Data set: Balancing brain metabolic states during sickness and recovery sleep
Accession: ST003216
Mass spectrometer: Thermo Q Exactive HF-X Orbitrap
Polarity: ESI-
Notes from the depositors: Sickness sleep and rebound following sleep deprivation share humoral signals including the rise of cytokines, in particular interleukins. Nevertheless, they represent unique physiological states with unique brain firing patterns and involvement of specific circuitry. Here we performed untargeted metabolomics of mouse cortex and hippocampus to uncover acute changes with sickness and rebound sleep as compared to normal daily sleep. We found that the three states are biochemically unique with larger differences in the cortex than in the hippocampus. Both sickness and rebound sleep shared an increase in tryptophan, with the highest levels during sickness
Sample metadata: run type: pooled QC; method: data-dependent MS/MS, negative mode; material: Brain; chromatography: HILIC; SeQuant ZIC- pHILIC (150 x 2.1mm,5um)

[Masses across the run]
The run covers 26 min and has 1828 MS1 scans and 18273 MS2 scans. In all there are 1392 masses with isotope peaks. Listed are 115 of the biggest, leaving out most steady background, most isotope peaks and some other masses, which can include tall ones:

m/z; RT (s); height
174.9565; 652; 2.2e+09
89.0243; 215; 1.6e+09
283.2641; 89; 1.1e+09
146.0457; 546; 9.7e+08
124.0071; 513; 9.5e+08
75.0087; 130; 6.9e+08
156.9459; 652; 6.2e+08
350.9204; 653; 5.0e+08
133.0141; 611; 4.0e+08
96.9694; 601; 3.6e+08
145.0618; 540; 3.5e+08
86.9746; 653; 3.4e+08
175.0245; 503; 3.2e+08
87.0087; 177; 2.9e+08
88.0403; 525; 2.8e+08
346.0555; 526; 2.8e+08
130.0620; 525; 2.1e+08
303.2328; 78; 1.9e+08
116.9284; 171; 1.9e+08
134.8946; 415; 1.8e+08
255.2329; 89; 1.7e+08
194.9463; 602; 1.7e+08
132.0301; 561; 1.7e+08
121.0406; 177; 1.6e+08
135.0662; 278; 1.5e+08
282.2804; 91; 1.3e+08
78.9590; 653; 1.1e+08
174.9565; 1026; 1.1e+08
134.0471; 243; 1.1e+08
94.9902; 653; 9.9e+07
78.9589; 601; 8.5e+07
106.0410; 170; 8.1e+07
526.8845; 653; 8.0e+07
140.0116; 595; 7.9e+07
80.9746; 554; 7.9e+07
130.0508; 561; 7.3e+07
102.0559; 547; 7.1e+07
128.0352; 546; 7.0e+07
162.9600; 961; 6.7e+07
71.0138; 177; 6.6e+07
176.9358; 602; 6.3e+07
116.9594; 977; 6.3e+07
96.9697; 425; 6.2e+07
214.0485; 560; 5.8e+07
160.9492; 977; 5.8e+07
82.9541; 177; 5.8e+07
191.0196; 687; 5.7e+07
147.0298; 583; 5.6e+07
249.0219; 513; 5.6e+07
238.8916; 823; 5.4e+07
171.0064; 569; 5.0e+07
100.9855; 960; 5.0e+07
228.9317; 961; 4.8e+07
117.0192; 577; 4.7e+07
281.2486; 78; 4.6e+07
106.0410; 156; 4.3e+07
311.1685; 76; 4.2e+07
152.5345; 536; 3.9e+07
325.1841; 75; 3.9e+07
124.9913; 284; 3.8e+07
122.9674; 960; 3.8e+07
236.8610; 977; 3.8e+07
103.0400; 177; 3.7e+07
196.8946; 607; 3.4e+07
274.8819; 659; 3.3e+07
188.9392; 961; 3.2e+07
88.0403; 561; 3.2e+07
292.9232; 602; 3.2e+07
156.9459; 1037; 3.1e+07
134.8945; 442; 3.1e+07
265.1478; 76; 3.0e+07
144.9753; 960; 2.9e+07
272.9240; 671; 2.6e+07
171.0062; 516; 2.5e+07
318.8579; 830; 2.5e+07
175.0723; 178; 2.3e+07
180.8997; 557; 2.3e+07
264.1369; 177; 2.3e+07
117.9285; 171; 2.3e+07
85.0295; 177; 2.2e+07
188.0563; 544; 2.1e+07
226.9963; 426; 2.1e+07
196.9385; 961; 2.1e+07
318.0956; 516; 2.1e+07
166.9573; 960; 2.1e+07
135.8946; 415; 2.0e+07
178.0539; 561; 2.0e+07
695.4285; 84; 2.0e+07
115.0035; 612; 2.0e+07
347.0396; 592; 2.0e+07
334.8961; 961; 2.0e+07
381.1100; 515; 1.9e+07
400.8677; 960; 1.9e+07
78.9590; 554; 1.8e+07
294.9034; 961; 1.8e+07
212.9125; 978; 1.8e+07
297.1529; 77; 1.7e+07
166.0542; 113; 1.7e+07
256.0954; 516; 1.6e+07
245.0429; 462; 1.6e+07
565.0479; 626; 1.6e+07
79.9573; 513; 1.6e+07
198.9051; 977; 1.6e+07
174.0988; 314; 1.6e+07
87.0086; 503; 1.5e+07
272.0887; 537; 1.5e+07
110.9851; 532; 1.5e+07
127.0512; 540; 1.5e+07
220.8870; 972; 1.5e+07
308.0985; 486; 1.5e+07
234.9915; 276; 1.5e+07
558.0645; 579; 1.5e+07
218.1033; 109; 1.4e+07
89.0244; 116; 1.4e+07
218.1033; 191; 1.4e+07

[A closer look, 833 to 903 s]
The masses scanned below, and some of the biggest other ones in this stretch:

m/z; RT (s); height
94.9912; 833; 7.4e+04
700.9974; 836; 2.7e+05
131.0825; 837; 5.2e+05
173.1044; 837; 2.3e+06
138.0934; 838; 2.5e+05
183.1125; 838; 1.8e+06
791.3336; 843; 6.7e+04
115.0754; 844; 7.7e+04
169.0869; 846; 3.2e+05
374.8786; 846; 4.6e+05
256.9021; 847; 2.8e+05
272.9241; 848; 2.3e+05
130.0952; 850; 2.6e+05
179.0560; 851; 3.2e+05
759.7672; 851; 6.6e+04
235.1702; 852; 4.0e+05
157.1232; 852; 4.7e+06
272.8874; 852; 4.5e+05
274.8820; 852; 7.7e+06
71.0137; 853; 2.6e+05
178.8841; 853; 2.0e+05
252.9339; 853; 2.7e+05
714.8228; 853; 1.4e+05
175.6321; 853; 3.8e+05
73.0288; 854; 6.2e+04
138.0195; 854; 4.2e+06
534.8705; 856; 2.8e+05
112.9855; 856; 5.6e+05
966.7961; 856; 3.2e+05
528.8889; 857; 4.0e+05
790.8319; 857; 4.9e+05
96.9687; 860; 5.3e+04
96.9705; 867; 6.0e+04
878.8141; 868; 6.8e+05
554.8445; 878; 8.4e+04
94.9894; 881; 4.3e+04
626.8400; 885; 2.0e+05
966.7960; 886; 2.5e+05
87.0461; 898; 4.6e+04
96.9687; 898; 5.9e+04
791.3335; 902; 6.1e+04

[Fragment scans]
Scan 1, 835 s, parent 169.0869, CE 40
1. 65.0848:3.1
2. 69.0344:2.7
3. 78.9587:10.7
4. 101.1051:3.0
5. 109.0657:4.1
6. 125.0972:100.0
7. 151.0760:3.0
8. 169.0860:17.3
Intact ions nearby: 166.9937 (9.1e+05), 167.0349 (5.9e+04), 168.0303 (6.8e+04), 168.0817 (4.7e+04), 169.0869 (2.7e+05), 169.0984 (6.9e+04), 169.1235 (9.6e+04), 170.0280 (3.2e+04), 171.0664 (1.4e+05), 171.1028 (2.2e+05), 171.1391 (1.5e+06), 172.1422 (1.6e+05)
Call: C9H13O3-; most likely C9H14O3 as [M-H]-. No structure assigned.
Assigned peaks:
  169.0860 C9H13O3- (precursor)
  125.0972 C8H13O-
  109.0657 C7H9O-

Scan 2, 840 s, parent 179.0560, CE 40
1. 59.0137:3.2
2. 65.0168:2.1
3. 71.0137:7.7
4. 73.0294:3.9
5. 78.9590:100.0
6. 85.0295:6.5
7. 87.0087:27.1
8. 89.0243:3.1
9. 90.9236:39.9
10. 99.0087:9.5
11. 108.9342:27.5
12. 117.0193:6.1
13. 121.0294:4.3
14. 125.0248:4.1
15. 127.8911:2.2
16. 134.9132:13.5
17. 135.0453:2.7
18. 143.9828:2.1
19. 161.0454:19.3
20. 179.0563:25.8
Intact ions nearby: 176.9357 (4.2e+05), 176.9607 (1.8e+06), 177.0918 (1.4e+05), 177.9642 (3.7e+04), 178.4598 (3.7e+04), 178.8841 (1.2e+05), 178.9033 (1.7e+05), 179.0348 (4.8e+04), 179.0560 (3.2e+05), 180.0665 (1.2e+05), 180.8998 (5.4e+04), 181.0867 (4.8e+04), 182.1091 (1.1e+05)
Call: Composition C6H11O6-; not identified further. Some main peaks are unassigned, so the spectrum may be mixed. The spectrum may be mixed.

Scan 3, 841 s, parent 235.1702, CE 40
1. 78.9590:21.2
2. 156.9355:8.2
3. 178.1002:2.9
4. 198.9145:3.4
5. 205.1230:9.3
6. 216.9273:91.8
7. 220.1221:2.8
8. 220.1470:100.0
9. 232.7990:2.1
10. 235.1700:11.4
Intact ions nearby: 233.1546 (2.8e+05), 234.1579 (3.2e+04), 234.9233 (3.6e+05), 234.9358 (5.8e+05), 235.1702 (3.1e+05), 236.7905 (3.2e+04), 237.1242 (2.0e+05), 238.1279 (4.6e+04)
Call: C15H23O2-; most likely C15H24O2 as [M-H]-. No structure assigned. The spectrum may be mixed.

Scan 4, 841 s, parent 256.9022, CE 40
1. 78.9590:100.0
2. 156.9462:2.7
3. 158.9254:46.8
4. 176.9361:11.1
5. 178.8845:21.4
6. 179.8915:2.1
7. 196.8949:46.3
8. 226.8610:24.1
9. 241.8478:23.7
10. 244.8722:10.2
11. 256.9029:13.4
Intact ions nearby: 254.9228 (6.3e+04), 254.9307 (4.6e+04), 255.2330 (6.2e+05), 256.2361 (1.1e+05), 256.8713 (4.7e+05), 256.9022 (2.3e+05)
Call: Likely inorganic or metal-containing ion. The spectrum may be mixed.

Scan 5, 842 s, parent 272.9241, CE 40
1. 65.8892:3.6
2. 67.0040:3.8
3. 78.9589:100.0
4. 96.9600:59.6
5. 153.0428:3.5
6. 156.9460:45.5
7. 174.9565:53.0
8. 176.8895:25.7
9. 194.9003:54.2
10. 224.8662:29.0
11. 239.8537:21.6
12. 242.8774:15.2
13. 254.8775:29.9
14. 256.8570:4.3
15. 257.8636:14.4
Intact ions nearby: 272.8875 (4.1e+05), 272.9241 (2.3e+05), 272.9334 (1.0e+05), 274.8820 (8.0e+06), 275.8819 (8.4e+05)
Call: Likely inorganic or metal-containing ion. The spectrum may be mixed.

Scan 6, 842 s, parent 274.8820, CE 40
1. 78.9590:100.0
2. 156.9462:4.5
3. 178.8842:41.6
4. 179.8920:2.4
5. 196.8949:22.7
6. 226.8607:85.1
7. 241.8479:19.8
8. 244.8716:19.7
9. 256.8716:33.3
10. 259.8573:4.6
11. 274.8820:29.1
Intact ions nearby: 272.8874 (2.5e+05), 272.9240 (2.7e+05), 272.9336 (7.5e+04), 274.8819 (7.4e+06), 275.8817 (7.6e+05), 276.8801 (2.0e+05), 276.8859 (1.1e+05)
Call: Likely inorganic or metal-containing ion.

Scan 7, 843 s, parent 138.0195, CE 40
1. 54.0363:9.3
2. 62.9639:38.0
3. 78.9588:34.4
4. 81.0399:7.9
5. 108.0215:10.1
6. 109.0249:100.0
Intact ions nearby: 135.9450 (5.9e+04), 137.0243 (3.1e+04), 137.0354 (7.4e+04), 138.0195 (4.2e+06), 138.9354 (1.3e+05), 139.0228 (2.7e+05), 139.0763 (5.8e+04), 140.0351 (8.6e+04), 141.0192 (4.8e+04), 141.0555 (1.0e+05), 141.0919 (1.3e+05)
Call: C6H4NO3-; most likely C6H5NO3 as [M-H]-. No structure assigned. Some main peaks are unassigned, so the spectrum may be mixed.

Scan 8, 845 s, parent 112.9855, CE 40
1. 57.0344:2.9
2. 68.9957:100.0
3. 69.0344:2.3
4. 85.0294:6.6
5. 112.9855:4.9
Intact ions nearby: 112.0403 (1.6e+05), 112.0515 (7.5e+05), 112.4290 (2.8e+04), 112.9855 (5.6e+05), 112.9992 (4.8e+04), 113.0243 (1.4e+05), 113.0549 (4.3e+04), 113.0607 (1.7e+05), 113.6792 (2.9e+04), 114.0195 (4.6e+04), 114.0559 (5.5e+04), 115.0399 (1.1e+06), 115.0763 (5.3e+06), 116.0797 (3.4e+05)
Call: [M-H]- of C2HF3O2, probably Trifluoroacetic acid, O=C(O)C(F)(F)F. Class: Carboxylic acids and derivatives.
Assigned peaks:
  112.9855 C2F3O2- (precursor)
  68.9957 CF3-
Possible structures for C2HF3O2 [M-H]- (probability):
  Trifluoroacetic acid, O=C(O)C(F)(F)F 0.82
  other 0.18

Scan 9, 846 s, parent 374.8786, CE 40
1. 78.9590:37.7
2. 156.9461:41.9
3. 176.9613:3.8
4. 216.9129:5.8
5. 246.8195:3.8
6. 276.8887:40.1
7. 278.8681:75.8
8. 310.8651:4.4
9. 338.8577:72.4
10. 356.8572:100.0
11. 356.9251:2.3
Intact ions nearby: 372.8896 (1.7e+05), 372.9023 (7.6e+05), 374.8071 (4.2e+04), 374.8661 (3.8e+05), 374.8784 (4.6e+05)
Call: Likely inorganic or metal-containing ion.

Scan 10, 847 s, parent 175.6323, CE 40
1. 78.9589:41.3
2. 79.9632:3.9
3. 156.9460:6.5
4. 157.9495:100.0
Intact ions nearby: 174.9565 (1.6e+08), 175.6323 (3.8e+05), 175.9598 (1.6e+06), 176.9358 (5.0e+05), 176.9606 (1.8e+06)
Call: Likely inorganic or metal-containing ion. The spectrum may be mixed.

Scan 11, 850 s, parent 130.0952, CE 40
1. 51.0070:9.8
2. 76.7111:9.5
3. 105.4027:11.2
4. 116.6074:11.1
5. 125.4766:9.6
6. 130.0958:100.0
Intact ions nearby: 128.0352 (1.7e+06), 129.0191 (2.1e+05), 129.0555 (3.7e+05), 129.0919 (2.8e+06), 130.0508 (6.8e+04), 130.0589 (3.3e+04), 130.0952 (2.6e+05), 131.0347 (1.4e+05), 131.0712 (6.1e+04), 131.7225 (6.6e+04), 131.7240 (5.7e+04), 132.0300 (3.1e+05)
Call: Best ion formula, uncertain: C7H13O2-. The selected precursor is its M+1 isotope peak.

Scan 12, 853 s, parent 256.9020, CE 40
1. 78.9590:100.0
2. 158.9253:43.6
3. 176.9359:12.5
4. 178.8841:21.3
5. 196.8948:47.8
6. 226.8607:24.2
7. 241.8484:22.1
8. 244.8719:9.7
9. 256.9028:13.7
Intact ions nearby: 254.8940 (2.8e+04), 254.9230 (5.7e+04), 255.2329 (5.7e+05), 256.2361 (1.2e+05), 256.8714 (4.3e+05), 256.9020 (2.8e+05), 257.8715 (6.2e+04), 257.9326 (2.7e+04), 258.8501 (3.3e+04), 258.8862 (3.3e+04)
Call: Likely inorganic or metal-containing ion. The spectrum may be mixed.

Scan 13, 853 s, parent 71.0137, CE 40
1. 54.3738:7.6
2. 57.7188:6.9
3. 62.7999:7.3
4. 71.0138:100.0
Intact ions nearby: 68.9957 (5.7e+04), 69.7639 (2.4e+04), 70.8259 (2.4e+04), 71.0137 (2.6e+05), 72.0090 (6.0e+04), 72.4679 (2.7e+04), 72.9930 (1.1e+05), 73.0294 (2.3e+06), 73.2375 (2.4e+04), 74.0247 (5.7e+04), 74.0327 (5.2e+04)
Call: Composition C3H3O2-; not identified further. May be an in-source fragment.

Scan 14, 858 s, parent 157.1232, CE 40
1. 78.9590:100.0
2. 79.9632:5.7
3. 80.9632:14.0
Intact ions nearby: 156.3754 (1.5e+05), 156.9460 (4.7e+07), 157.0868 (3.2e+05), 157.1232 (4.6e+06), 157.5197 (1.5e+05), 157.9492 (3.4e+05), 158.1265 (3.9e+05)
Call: Best ion formula, uncertain: C9H17O2-. Some main peaks are unassigned, so the spectrum may be mixed. The spectrum may be mixed.

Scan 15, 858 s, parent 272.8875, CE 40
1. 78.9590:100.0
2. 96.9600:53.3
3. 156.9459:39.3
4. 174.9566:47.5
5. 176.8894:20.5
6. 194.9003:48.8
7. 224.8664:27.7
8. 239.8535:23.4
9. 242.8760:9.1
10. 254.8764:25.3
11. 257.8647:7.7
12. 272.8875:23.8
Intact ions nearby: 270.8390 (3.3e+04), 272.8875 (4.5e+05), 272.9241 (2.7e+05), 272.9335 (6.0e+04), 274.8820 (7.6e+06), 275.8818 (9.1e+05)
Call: Likely inorganic or metal-containing ion.

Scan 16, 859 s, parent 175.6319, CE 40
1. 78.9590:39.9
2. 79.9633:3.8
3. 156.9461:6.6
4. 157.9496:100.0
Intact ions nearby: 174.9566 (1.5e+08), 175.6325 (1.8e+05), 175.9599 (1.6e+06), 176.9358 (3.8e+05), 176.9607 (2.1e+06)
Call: Likely inorganic or metal-containing ion. The spectrum may be mixed.

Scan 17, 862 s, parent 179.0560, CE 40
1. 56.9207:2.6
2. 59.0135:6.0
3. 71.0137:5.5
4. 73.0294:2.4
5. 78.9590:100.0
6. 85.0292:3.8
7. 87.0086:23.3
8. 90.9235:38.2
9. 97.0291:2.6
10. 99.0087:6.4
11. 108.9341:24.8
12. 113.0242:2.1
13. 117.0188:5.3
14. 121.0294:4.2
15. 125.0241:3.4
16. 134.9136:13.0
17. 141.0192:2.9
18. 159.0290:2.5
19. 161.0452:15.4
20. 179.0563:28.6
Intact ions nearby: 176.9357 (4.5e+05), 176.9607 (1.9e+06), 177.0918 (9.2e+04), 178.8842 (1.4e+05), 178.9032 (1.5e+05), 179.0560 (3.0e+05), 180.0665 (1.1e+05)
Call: Composition C6H11O6-; not identified further. Some main peaks are unassigned, so the spectrum may be mixed.

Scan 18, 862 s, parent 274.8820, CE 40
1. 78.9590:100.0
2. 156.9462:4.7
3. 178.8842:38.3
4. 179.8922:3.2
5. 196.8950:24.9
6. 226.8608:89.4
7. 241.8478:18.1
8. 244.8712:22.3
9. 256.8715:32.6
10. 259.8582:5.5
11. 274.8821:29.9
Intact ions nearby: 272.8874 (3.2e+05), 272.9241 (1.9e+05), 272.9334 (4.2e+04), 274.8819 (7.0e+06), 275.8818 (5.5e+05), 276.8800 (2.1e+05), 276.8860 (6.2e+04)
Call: Likely inorganic or metal-containing ion.

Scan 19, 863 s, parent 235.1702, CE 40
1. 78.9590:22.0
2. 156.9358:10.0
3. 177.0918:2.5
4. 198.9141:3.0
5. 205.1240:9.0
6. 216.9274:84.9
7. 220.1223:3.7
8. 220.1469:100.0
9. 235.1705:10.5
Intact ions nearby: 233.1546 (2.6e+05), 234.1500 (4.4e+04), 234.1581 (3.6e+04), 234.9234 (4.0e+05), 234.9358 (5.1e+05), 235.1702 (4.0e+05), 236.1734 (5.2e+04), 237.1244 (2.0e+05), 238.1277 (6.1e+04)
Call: C15H23O2-; most likely C15H24O2 as [M-H]-. No structure assigned. The spectrum may be mixed.

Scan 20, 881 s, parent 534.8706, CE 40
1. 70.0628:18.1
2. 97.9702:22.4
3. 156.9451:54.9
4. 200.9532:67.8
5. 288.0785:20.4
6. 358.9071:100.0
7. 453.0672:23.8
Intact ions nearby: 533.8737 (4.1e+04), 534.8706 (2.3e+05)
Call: Likely inorganic or metal-containing ion.

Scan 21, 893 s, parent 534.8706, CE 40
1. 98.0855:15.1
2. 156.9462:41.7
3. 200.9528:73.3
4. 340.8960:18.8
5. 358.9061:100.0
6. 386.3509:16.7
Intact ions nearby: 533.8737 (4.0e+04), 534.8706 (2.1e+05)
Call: Likely inorganic or metal-containing ion.

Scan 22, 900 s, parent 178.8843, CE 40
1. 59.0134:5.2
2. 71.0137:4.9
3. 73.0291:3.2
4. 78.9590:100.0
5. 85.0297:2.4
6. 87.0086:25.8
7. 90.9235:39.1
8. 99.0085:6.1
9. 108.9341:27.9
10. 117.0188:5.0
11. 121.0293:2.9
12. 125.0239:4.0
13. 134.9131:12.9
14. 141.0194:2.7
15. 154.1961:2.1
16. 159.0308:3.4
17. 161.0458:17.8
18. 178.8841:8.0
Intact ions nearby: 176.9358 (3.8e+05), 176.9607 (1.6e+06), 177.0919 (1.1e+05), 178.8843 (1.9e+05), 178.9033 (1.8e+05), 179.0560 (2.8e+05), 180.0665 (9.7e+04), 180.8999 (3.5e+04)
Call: No formula scored well. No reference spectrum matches. The spectrum may be mixed.

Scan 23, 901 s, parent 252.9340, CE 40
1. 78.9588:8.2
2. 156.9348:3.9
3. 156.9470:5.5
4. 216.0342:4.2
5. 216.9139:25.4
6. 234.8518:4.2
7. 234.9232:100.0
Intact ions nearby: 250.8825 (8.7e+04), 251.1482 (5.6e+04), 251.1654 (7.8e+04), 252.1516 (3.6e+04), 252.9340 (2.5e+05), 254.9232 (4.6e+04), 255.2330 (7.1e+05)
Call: Likely inorganic or metal-containing ion.

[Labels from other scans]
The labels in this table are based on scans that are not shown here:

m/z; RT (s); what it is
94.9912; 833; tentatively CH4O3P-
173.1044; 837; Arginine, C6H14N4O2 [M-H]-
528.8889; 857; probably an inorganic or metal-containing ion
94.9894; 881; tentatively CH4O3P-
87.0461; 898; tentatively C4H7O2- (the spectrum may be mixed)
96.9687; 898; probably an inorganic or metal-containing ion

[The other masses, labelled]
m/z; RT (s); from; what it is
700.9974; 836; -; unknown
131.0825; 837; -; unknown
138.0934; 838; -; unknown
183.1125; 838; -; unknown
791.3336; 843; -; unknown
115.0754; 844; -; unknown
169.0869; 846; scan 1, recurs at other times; probably C9H14O3 [M-H]- (perhaps background, or a peak's tail)
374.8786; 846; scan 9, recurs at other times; probably an inorganic or metal-containing ion (perhaps background, or a peak's tail)
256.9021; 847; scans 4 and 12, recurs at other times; probably an inorganic or metal-containing ion (perhaps background, or a peak's tail)
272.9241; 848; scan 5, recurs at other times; probably an inorganic or metal-containing ion (perhaps background, or a peak's tail)
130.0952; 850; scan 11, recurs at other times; perhaps an isotope peak of C7H13O2- (perhaps background, or a peak's tail)
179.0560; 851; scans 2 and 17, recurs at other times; probably C6H11O6- (the spectrum may be mixed) (perhaps background, or a peak's tail)
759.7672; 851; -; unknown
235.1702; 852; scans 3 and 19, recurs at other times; probably C15H24O2 [M-H]- (the spectrum may be mixed) (perhaps background, or a peak's tail)
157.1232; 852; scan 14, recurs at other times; tentatively C9H17O2- (the spectrum may be mixed) (perhaps background, or a peak's tail)
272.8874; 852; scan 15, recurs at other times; probably an inorganic or metal-containing ion (perhaps background, or a peak's tail)
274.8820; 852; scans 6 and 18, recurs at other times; probably an inorganic or metal-containing ion (perhaps background, or a peak's tail)
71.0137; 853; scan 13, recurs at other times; probably C3H3O2- (perhaps background, or a peak's tail)
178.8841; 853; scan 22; unknown
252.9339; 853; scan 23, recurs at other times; probably an inorganic or metal-containing ion (perhaps background, or a peak's tail)
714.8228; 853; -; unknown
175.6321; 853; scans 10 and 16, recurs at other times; probably an inorganic or metal-containing ion (perhaps background, or a peak's tail)
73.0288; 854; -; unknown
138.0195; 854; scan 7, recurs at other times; probably C6H5NO3 [M-H]- (the spectrum may be mixed) (perhaps background, or a peak's tail)
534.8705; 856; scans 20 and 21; probably an inorganic or metal-containing ion
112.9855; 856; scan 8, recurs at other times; likely Trifluoroacetic acid, C2HF3O2 [M-H]-, usually a lab contaminant (perhaps background, or a peak's tail)
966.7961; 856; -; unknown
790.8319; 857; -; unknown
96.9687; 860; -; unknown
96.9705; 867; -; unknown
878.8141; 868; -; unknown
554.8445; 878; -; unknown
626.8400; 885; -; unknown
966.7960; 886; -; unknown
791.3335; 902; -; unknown